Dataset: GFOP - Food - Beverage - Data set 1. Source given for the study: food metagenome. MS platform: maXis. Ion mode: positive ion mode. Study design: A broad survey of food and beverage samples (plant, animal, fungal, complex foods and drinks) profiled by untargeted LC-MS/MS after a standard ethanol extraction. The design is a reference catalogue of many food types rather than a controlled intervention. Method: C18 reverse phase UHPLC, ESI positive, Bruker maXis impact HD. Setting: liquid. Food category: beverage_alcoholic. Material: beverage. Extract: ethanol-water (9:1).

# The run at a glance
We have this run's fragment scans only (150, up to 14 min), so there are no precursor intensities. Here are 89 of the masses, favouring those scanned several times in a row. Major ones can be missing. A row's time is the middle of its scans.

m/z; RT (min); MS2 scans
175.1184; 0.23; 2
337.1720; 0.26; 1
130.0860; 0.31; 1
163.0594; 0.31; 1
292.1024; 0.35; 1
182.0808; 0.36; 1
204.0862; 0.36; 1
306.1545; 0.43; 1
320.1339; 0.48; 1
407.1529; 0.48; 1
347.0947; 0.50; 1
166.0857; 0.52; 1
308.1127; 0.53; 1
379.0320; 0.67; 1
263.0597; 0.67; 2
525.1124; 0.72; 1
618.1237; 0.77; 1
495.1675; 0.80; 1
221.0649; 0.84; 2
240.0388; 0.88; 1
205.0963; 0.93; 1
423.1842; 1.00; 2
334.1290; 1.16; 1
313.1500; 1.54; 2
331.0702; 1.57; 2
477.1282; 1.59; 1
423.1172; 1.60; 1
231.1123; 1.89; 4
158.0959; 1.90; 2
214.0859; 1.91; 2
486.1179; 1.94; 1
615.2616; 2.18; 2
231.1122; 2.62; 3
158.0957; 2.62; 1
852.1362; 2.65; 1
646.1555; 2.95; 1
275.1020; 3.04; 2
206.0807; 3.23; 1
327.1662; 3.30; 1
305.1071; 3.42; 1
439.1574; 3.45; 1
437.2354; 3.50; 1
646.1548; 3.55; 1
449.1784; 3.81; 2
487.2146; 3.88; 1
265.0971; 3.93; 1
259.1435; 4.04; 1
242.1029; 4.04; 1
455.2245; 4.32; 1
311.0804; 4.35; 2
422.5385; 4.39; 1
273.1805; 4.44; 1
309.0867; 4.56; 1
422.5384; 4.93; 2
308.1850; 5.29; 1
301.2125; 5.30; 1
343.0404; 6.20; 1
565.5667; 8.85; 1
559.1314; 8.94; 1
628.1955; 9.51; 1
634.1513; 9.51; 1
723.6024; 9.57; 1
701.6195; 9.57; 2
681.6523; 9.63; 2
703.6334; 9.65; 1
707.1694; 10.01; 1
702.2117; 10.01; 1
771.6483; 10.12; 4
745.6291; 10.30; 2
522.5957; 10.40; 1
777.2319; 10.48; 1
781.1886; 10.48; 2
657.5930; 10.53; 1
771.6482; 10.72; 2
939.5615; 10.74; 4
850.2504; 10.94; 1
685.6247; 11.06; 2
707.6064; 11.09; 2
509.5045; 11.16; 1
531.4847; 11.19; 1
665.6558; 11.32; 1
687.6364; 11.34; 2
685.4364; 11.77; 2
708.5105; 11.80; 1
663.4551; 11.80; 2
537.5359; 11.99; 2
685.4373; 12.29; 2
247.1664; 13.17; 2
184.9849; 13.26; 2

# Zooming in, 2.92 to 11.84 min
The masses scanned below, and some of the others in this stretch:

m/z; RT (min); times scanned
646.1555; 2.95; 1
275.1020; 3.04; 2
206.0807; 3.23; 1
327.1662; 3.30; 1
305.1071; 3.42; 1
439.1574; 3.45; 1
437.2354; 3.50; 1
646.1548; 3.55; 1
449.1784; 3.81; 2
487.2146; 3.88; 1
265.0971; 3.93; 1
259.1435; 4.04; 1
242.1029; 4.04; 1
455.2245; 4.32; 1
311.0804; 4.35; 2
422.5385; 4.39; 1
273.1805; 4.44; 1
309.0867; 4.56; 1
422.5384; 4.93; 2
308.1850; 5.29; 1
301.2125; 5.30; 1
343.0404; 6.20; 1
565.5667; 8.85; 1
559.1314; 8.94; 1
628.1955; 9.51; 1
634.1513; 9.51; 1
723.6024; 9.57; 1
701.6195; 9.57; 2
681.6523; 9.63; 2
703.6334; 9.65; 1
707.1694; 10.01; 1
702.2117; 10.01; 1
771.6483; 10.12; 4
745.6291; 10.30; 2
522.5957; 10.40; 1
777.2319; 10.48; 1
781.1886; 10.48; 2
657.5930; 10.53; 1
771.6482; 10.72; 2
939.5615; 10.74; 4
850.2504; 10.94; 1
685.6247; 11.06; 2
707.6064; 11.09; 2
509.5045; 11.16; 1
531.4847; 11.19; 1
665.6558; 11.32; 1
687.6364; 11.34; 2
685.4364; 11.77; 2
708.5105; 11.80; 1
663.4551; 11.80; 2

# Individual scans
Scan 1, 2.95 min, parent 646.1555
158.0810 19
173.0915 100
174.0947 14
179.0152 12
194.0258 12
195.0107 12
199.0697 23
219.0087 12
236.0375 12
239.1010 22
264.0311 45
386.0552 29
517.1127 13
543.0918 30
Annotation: Precursor loses C5H7NO3 to 517.1127. Small ions: 173.0915 C7H13N2O3+, 158.0810 C7H12NO3+.

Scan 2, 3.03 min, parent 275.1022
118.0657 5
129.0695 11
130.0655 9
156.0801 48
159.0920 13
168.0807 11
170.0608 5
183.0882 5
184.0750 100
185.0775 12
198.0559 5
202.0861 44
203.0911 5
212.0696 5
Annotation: C14H15N2O4+ fits the precursor's mass; [M+H]+ of C14H14N2O4. Structure not assigned.
Fragment ions:
- 118.0657 C8H8N+ loss of C6H7NO4
- 129.0695 C10H9+ loss of C4H6N2O4
- 130.0655 C9H8N+ loss of C5H7NO4
- 156.0801 C11H10N+ loss of C3H5NO4
- 159.0920 C10H11N2+ loss of C4H4O4
- 168.0807 C12H10N+ loss of C2H5NO4
- 184.0750 C12H10NO+ loss of C2H5NO3
- 202.0861 C12H12NO2+ loss of C2H3NO2
- 212.0696 C13H10NO2+ loss of CH5NO2

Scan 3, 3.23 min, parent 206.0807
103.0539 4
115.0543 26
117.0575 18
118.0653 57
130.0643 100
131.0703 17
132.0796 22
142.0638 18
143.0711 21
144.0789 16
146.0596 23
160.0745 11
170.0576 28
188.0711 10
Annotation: [M+H]+ of Indolelactic acid (C11H11NO3); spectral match. O=C(O)C(O)Cc1c[nH]c2ccccc12.
Fragment ions:
- 115.0543 C9H7+ loss of C2H5NO3
- 117.0575 C8H7N+•
- 118.0653 C8H8N+ loss of C3H4O3
- 130.0643 C9H8N+ indolylmethyl (quinolinium)
- 132.0796 C9H10N+ loss of C2H2O3
- 142.0638 C10H8N+ loss of CH2O2 + H2O
- 146.0596 C9H8NO+ loss of C2H4O2
- 160.0745 C10H10NO+ loss of CH2O2

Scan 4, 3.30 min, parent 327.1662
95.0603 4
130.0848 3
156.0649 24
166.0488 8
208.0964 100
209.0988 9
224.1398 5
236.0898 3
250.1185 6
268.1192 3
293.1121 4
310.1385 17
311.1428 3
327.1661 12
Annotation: Precursor loses NH3 to 310.1385. Tentative formulas, best first: C14H23N4O5+ 0.86. The first would be C14H22N4O5 as [M+H]+. Assuming C14H23N4O5+: assigned product ions: 310.1385 C14H20N3O5+, 250.1185 C12H16N3O3+, 208.0964 C11H14NO3+, 166.0488 C8H8NO3+, 156.0649 C7H10NO3+, 95.0603 C5H7N2+.

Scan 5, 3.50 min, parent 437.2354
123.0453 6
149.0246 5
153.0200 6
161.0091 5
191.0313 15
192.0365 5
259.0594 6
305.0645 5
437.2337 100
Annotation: The ion is C18H38NaO10+. This ion alone may not settle the call.

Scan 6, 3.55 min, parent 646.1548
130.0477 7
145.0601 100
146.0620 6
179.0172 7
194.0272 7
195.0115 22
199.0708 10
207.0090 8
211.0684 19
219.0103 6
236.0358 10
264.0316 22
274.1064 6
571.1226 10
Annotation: Precursor loses C2H5NO2 to 571.1226. Small ions: 145.0601 C5H9N2O3+.

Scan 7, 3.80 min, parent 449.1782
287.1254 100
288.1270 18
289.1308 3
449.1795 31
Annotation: Ion C21H30NaO9+, likely [M+Na]+ of C21H30O9; structure open. Estimated probability 0.93.
Fragment ions:
- 287.1254 C15H20NaO4+ loss of C6H10O5
- 449.1795 precursor

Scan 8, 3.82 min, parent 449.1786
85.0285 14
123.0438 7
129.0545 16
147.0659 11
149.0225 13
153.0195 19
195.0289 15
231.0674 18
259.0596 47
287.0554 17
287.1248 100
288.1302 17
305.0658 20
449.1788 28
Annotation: Ion C21H30NaO9+, likely [M+Na]+ of C21H30O9; structure open. A better scan would help confirm this. Estimated probability 0.87.
Fragment ions:
- 85.0285 C4H5O2+
- 123.0438 C7H7O2+
- 129.0545 C6H9O3+
- 149.0225 C8H5O3+
- 195.0289 C9H7O5+
- 287.1248 C15H20NaO4+ loss of C6H10O5
- 449.1788 precursor

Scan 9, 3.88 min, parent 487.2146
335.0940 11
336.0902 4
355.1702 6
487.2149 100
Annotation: Ion C21H36NaO11+, likely [M+Na]+ of C21H36O11; structure open. Estimated probability 0.98.
Fragment ions:
- 335.0940 C11H20NaO10+ loss of C10H16O
- 355.1702 C16H28NaO7+ loss of C5H8O4
- 487.2149 precursor

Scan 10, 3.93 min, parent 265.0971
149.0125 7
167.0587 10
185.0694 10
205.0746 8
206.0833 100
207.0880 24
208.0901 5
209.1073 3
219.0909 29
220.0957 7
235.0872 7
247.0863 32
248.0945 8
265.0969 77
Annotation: [M+H]+ of C16H12N2O2, probably Perlolyrine, OCc1ccc(-c2nccc3c2[nH]c2ccccc23)o1. Estimated probability 0.74.
Fragment ions:
- 205.0746 C14H9N2+ loss of C2H4O2
- 206.0833 C14H10N2+•
- 219.0909 C15H11N2+ loss of CH2O2
- 247.0863 C16H11N2O+ loss of H2O
- 265.0969 precursor
Possible structures for C16H12N2O2 [M+H]+ (probability):
- Perlolyrine, OCc1ccc(-c2nccc3c2[nH]c2ccccc23)o1 74%
- not listed 26%

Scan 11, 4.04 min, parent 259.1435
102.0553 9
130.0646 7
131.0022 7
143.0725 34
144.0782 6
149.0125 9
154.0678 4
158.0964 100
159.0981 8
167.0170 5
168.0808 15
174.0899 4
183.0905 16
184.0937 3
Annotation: Ion C15H19N2O2+, likely [M+H]+ of C15H18N2O2; structure open. Estimated probability 0.99.
Fragment ions:
- 102.0553 C4H8NO2+ loss of C11H11N
- 130.0646 C9H8N+ loss of C6H11NO2
- 143.0725 C10H9N+•
- 158.0964 C11H12N+ loss of C4H7NO2
- 168.0808 C12H10N+ loss of C3H9NO2
- 183.0905 C12H11N2+ loss of C3H8O2
Possible structures for C15H18N2O2 [M+H]+ (probability):
- CCOC(=O)C1Cc2c([nH]c3ccccc23)C(C)N1 41%
- CCOC(=O)C1NCc2[nH]c3ccccc3c2C1C 10%
- CCOC(=O)C1Cc2c[nH]c3cccc(c23)C(C)N1 (in silico) 3%
- not listed 46%

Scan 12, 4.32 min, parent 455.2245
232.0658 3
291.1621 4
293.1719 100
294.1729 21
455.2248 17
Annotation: Ion C21H36NaO9+, likely [M+Na]+ of C21H36O9; structure open. Estimated probability 0.99.
Fragment ions:
- 293.1719 C15H26NaO4+ loss of C6H10O5
- 455.2248 precursor

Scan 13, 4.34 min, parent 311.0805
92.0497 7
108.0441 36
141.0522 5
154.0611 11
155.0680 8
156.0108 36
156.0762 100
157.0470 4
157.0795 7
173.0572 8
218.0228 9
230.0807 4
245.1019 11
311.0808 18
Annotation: [M+H]+ of C12H14N4O4S, probably Sulfadimethoxine, COc1cc(NS(=O)(=O)c2ccc(N)cc2)nc(OC)n1. Estimated probability 0.79.
Fragment ions:
- 92.0497 C6H6N+
- 108.0441 C6H6NO+
- 154.0611 C6H8N3O2+ loss of C6H7NO2S
- 156.0108 C6H6NO2S+ loss of C6H9N3O2
- 156.0762 C6H10N3O2+ loss of C6H5NO2S
- 218.0228 C6H8N3O4S+ loss of C6H7N
- 245.1019 C12H13N4O2+ loss of H2O2S
- 311.0808 precursor
Possible structures for C12H14N4O4S [M+H]+ (probability):
- Sulfadimethoxine, COc1cc(NS(=O)(=O)c2ccc(N)cc2)nc(OC)n1 79%
- sulphamoprine, COc1cc(OC)nc(NS(=O)(=O)c2ccc(N)cc2)n1 9%
- Sulfadoxine, COc1ncnc(NS(=O)(=O)c2ccc(N)cc2)c1OC 5%
- not listed 7%

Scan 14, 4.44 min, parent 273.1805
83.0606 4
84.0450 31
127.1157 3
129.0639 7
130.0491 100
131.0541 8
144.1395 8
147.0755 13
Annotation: C13H24N2O4, [M+H]+, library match (level 2). SMILES CCCCCCCC(=O)NC(CCC(N)=O)C(=O)O.
Fragment ions:
- 83.0606 C4H7N2+ loss of C9H18O4
- 84.0450 C4H6NO+ loss of C9H19NO3
- 130.0491 C5H8NO3+ loss of C8H17NO
- 147.0755 C5H11N2O3+ loss of C8H14O

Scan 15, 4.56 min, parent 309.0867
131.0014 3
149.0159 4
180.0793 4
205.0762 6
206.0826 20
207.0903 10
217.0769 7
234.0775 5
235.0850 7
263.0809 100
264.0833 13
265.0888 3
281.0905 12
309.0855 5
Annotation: [M+H]+ of C17H12N2O4, probably Flazin, O=C(O)c1cc2c([nH]c3ccccc32)c(-c2ccc(CO)o2)n1. Estimated probability 0.81.
Fragment ions:
- 180.0793 C13H10N+ loss of C4H3NO4
- 205.0762 C14H9N2+ loss of C3H4O4
- 206.0826 C14H10N2+•
- 207.0903 C14H11N2+ loss of C3H2O4
- 235.0850 C15H11N2O+ loss of C2H2O3
- 263.0809 C16H11N2O2+ loss of CH2O2
- 281.0905 C16H13N2O3+ loss of CO
- 309.0855 precursor
Possible structures for C17H12N2O4 [M+H]+ (probability):
- Flazin, O=C(O)c1cc2c([nH]c3ccccc32)c(-c2ccc(CO)o2)n1 81%
- not listed 19%

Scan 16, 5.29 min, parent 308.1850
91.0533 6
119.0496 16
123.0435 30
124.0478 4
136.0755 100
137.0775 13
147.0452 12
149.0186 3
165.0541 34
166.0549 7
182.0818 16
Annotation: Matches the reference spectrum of Tyr-C8:0. Formula C17H25NO4, ion [M+H]+, structure CCCCCCCC(=O)NC(Cc1ccc(O)cc1)C(=O)O.
Fragment ions:
- 91.0533 C7H7+ benzyl/tropylium
- 119.0496 C8H7O+ loss of C9H19NO3
- 123.0435 C7H7O2+ loss of C10H19NO2
- 136.0755 C8H10NO+ tyrosine immonium
- 165.0541 C9H9O3+ loss of C8H17NO

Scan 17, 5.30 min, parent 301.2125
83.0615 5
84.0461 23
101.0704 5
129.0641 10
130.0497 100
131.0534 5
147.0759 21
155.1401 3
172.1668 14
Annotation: C15H28N2O4, seen as [M+H]+. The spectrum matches Gln-C10:0, CCCCCCCCCC(=O)NC(CCC(N)=O)C(=O)O (MSI level 2).
Fragment ions:
- 101.0704 C4H9N2O+
- 130.0497 C5H8NO3+ loss of C10H21NO
- 147.0759 C5H11N2O3+ loss of C10H18O

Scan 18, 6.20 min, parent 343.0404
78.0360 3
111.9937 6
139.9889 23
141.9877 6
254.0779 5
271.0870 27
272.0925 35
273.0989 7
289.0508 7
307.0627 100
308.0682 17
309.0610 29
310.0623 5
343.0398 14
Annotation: Boscalid, O=C(Nc1ccccc1-c1ccc(Cl)cc1)c1cccnc1Cl; C18H12Cl2N2O, [M+H]+. No standard was run. Estimated probability 0.91. Likely class: Benzene and substituted derivatives.
Fragment ions:
- 111.9937 C5H3ClN+
- 139.9889 C6H3ClNO+
- 289.0508 C18H10ClN2+
- 307.0627 C18H12ClN2O+ loss of HCl
- 343.0398 precursor
Possible structures for C18H12Cl2N2O [M+H]+ (probability):
- Boscalid, O=C(Nc1ccccc1-c1ccc(Cl)cc1)c1cccnc1Cl 91%
- not listed 9%

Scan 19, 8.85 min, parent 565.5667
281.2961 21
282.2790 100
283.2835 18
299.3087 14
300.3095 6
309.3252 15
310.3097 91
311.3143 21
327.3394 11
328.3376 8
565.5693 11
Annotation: Ion formula probably C36H73N2O2+. The call may need more than this one scan. Estimated probability 0.83.
Fragment ions:
- 282.2790 C18H36NO+
- 309.3252 C20H41N2+
- 310.3097 C20H40NO+
- 565.5693 precursor
Possible structures for C36H72N2O2 [M+H]+ (probability):
- N-[2-(hexadecanoylamino)ethyl]octadecanamide, CCCCCCCCCCCCCCCCCC(=O)NCCNC(=O)CCCCCCCCCCCCCCC 11%
- CCCCCCCCCCCCCCCC(=O)NCCN(CC)C(=O)CCCCCCCCCCCCCCC (in silico) 5%
- not listed 84%

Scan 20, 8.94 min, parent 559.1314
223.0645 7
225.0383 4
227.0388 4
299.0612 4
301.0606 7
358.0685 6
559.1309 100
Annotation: Reads as siloxane background ion. A better scan would help confirm this. Estimated probability 0.93.

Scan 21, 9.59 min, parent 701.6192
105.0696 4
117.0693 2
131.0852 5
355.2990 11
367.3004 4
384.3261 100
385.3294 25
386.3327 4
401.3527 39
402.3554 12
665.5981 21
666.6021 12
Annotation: Ion formula probably C44H81N2O4+. Estimated probability 0.67.
Fragment ions:
- 131.0852 C10H11+
- 355.2990 C25H39O+
- 384.3261 C26H42NO+
- 401.3527 C26H45N2O+
- 665.5981 C44H77N2O2+ loss of 2 H2O
- 666.6021 C44H78N2O2+•
Possible structures for C44H80N2O4 [M+H]+ (probability):
- CCCCCCC(O)CCCCCCCCCCC(=O)NCc1cccc(CNC(=O)CCCCCCCCCCC(O)CCCCCC)c1 28%
- CCCCCCC(O)CCCCCCCCCCC(=O)NCc1ccc(CNC(=O)CCCCCCCCCCC(O)CCCCCC)cc1 17%
- CCCCCCCC(O)CCCCCCCCCC(=O)NCc1cccc(CNC(=O)CCCCCCCCCC(O)CCCCCCC)c1 3%
- not listed 52%

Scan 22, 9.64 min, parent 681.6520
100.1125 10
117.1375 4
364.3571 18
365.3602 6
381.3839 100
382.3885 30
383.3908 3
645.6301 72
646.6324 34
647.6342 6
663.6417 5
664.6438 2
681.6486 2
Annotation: Tentatively CCCCCCC(O)CCCCCCCCCCC(=O)NCCCCCCNC(=O)CCCCCCCCCCC(O)CCCCCC or a related isomer (C42H84N2O4, [M+H]+).

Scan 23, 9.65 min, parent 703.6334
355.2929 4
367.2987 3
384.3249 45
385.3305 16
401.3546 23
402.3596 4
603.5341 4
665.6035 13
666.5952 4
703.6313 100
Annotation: Comes out with scan 22, and together they fit one molecule, C42H84N2O4, as [M+H]+ there and [M+Na]+ here. Without that clue: Tentatively CCCCCCCCC=CCCCCCCCC(=O)OCC(CN1CCN(C)CC1)OC(=O)CCCCCCCC=CCCCCCCCC or a related isomer (C44H82N2O4, [M+H]+). A better scan would help confirm this. Estimated probability 0.65.
Fragment ions:
- 367.2987 C26H39O+
- 384.3249 C26H42NO+
- 603.5341 C39H71O4+ loss of C5H12N2
- 703.6313 precursor

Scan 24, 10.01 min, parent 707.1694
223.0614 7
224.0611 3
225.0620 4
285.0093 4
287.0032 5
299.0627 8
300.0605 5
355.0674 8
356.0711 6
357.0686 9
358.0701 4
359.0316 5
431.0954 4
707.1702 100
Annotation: Reads as siloxane background ion. A better scan would help confirm this. Estimated probability 0.93.

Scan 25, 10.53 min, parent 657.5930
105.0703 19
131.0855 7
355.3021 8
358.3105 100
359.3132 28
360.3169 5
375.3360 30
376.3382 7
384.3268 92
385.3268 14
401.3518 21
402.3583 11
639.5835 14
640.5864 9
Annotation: Ion formula probably C42H77N2O3+. Estimated probability 0.61.
Fragment ions:
- 105.0703 C8H9+
- 131.0855 C10H11+
- 358.3105 C24H40NO+
- 375.3360 C24H43N2O+
- 401.3518 C26H45N2O+
- 402.3583 C26H46N2O+•

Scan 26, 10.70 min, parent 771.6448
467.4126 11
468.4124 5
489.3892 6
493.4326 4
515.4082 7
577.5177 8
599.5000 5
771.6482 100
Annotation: The ion is C47H88NaO6+.

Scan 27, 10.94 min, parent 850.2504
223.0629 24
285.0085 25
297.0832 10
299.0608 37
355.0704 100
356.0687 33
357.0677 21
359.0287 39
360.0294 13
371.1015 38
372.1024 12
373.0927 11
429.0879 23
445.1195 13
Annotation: Reads as siloxane background ion. Estimated probability 0.95.

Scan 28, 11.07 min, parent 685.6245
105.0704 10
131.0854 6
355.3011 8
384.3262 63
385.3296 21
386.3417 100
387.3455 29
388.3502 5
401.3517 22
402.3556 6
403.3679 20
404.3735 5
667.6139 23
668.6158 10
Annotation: Ion formula probably C44H81N2O3+. Estimated probability 0.59.
Fragment ions:
- 105.0704 C8H9+
- 131.0854 C10H11+
- 384.3262 C26H42NO+
- 386.3417 C26H44NO+
- 401.3517 C26H45N2O+
- 403.3679 C26H47N2O+
- 667.6139 C44H79N2O2+ loss of H2O
Possible structures for C44H80N2O3 [M+H]+ (probability):
- CCCCCCCCCCCCCCCCCC(=O)NCc1cccc(CNC(=O)CCCCCCCCCCC(O)CCCCCC)c1 26%
- not listed 74%

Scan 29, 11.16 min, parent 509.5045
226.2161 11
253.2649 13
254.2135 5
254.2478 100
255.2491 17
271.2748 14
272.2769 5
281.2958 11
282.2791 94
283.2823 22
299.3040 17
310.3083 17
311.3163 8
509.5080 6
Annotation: Tentatively N-[2-(tetradecanoylamino)ethyl]hexadecanamide, CCCCCCCCCCCCCCCC(=O)NCCNC(=O)CCCCCCCCCCCCC or a related isomer (C32H64N2O2, [M+H]+). Estimated probability 0.50.
Fragment ions:
- 226.2161 C14H28NO+
- 254.2478 C16H32NO+
- 282.2791 C18H36NO+
- 299.3040 C18H39N2O+
- 310.3083 C20H40NO+ loss of C12H25NO
- 509.5080 precursor

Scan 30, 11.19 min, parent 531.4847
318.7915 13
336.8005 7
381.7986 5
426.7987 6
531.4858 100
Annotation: Comes out with scan 29, and together they fit one molecule, C32H64N2O2, as [M+H]+ there and [M+Na]+ here. The ion is then C32H64N2NaO2+.

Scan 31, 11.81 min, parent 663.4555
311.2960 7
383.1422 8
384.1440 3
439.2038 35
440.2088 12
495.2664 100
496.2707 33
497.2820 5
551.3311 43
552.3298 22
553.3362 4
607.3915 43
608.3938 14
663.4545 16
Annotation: Tris(2,4-di-tert-butylphenyl)phosphate, C42H63O4P, [M+H]+, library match (level 2). SMILES c1cc(C(C)(C)C)cc(C(C)(C)C)c1OP(=O)(Oc1ccc(C(C)(C)C)cc1C(C)(C)C)Oc1ccc(C(C)(C)C)cc1C(C)(C)C.
Fragment ions:
- 495.2664 C30H40O4P+ loss of C12H24
- 607.3915 C38H56O4P+ loss of C4H8
- 663.4545 precursor

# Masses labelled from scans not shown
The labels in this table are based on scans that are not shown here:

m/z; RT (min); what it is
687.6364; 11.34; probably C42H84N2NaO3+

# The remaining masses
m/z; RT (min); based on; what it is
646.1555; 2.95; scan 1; not assigned
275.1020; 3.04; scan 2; probably C14H14N2O4 [M+H]+
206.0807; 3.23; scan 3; putatively Indolelactic acid, C11H11NO3 [M+H]+
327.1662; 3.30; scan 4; not assigned
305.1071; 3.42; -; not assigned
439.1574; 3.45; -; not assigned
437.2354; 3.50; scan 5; probably C18H38NaO10+
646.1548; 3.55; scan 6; not assigned
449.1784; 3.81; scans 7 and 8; probably C21H30O9 [M+Na]+
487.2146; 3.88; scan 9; probably C21H36O11 [M+Na]+
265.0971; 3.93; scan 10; likely Perlolyrine, C16H12N2O2 [M+H]+
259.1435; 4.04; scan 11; probably C15H18N2O2 [M+H]+
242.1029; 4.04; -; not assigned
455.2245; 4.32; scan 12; probably C21H36O9 [M+Na]+
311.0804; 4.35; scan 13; likely Sulfadimethoxine, C12H14N4O4S [M+H]+, often an added standard
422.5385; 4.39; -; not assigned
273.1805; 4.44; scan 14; putatively CCCCCCCC(=O)NC(CCC(N)=O)C(=O)O, C13H24N2O4 [M+H]+
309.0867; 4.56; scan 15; likely Flazin, C17H12N2O4 [M+H]+
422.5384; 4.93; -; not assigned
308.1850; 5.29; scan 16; putatively Tyr-C8:0, C17H25NO4 [M+H]+
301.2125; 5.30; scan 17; putatively Gln-C10:0, C15H28N2O4 [M+H]+
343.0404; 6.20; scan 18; Boscalid, C18H12Cl2N2O [M+H]+
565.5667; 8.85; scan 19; tentatively C36H73N2O2+
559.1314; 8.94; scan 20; probably a siloxane background ion
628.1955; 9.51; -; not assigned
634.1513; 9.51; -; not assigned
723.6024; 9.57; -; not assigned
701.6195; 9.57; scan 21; tentatively C44H81N2O4+
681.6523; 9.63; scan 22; tentatively CCCCCCC(O)CCCCCCCCCCC(=O)NCCCCCCNC(=O)CCCCCCCCCCC(O)CCCCCC or an isomer, C42H84N2O4 [M+H]+, usually a lab contaminant
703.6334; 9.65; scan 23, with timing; tentatively CCCCCCCCC=CCCCCCCCC(=O)OCC(CN1CCN(C)CC1)OC(=O)CCCCCCCC=CCCCCCCCC or an isomer, C44H82N2O4 [M+H]+, though it may just be [M+Na]+ of the molecule that gives 681.6523 (C42H84N2O4), usually a lab contaminant
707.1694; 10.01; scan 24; probably a siloxane background ion
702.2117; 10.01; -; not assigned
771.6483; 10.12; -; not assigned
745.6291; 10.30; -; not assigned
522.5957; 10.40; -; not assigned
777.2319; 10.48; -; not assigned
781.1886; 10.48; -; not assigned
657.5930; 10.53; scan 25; tentatively C42H77N2O3+
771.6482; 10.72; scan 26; probably C47H88NaO6+
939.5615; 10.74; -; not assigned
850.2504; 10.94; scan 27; probably a siloxane background ion
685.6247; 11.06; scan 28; tentatively C44H81N2O3+
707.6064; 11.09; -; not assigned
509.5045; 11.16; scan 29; tentatively N-[2-(tetradecanoylamino)ethyl]hexadecanamide or an isomer, C32H64N2O2 [M+H]+, usually a lab contaminant
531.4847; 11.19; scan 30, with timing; probably [M+Na]+ of the molecule that gives 509.5045 (C32H64N2O2), usually a lab contaminant
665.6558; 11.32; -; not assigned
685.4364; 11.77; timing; probably [M+Na]+ of the molecule that gives 663.4551 (putatively Tris(2,4-di-tert-butylphenyl)phosphate), usually a lab contaminant
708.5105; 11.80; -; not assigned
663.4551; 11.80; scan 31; putatively Tris(2,4-di-tert-butylphenyl)phosphate, C42H63O4P [M+H]+, usually a lab contaminant

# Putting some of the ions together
- At 11.16 min, 2 masses probably come from one molecule, tentatively N-[2-(tetradecanoylamino)ethyl]hexadecanamide or an isomer (C32H64N2O2), usually a lab contaminant: 509.5045 [M+H]+ and 531.4847 [M+Na]+.
- At 11.80 min, 2 masses probably come from one molecule, putatively Tris(2,4-di-tert-butylphenyl)phosphate (C42H63O4P), usually a lab contaminant: 663.4551 [M+H]+ and 685.4364 [M+Na]+.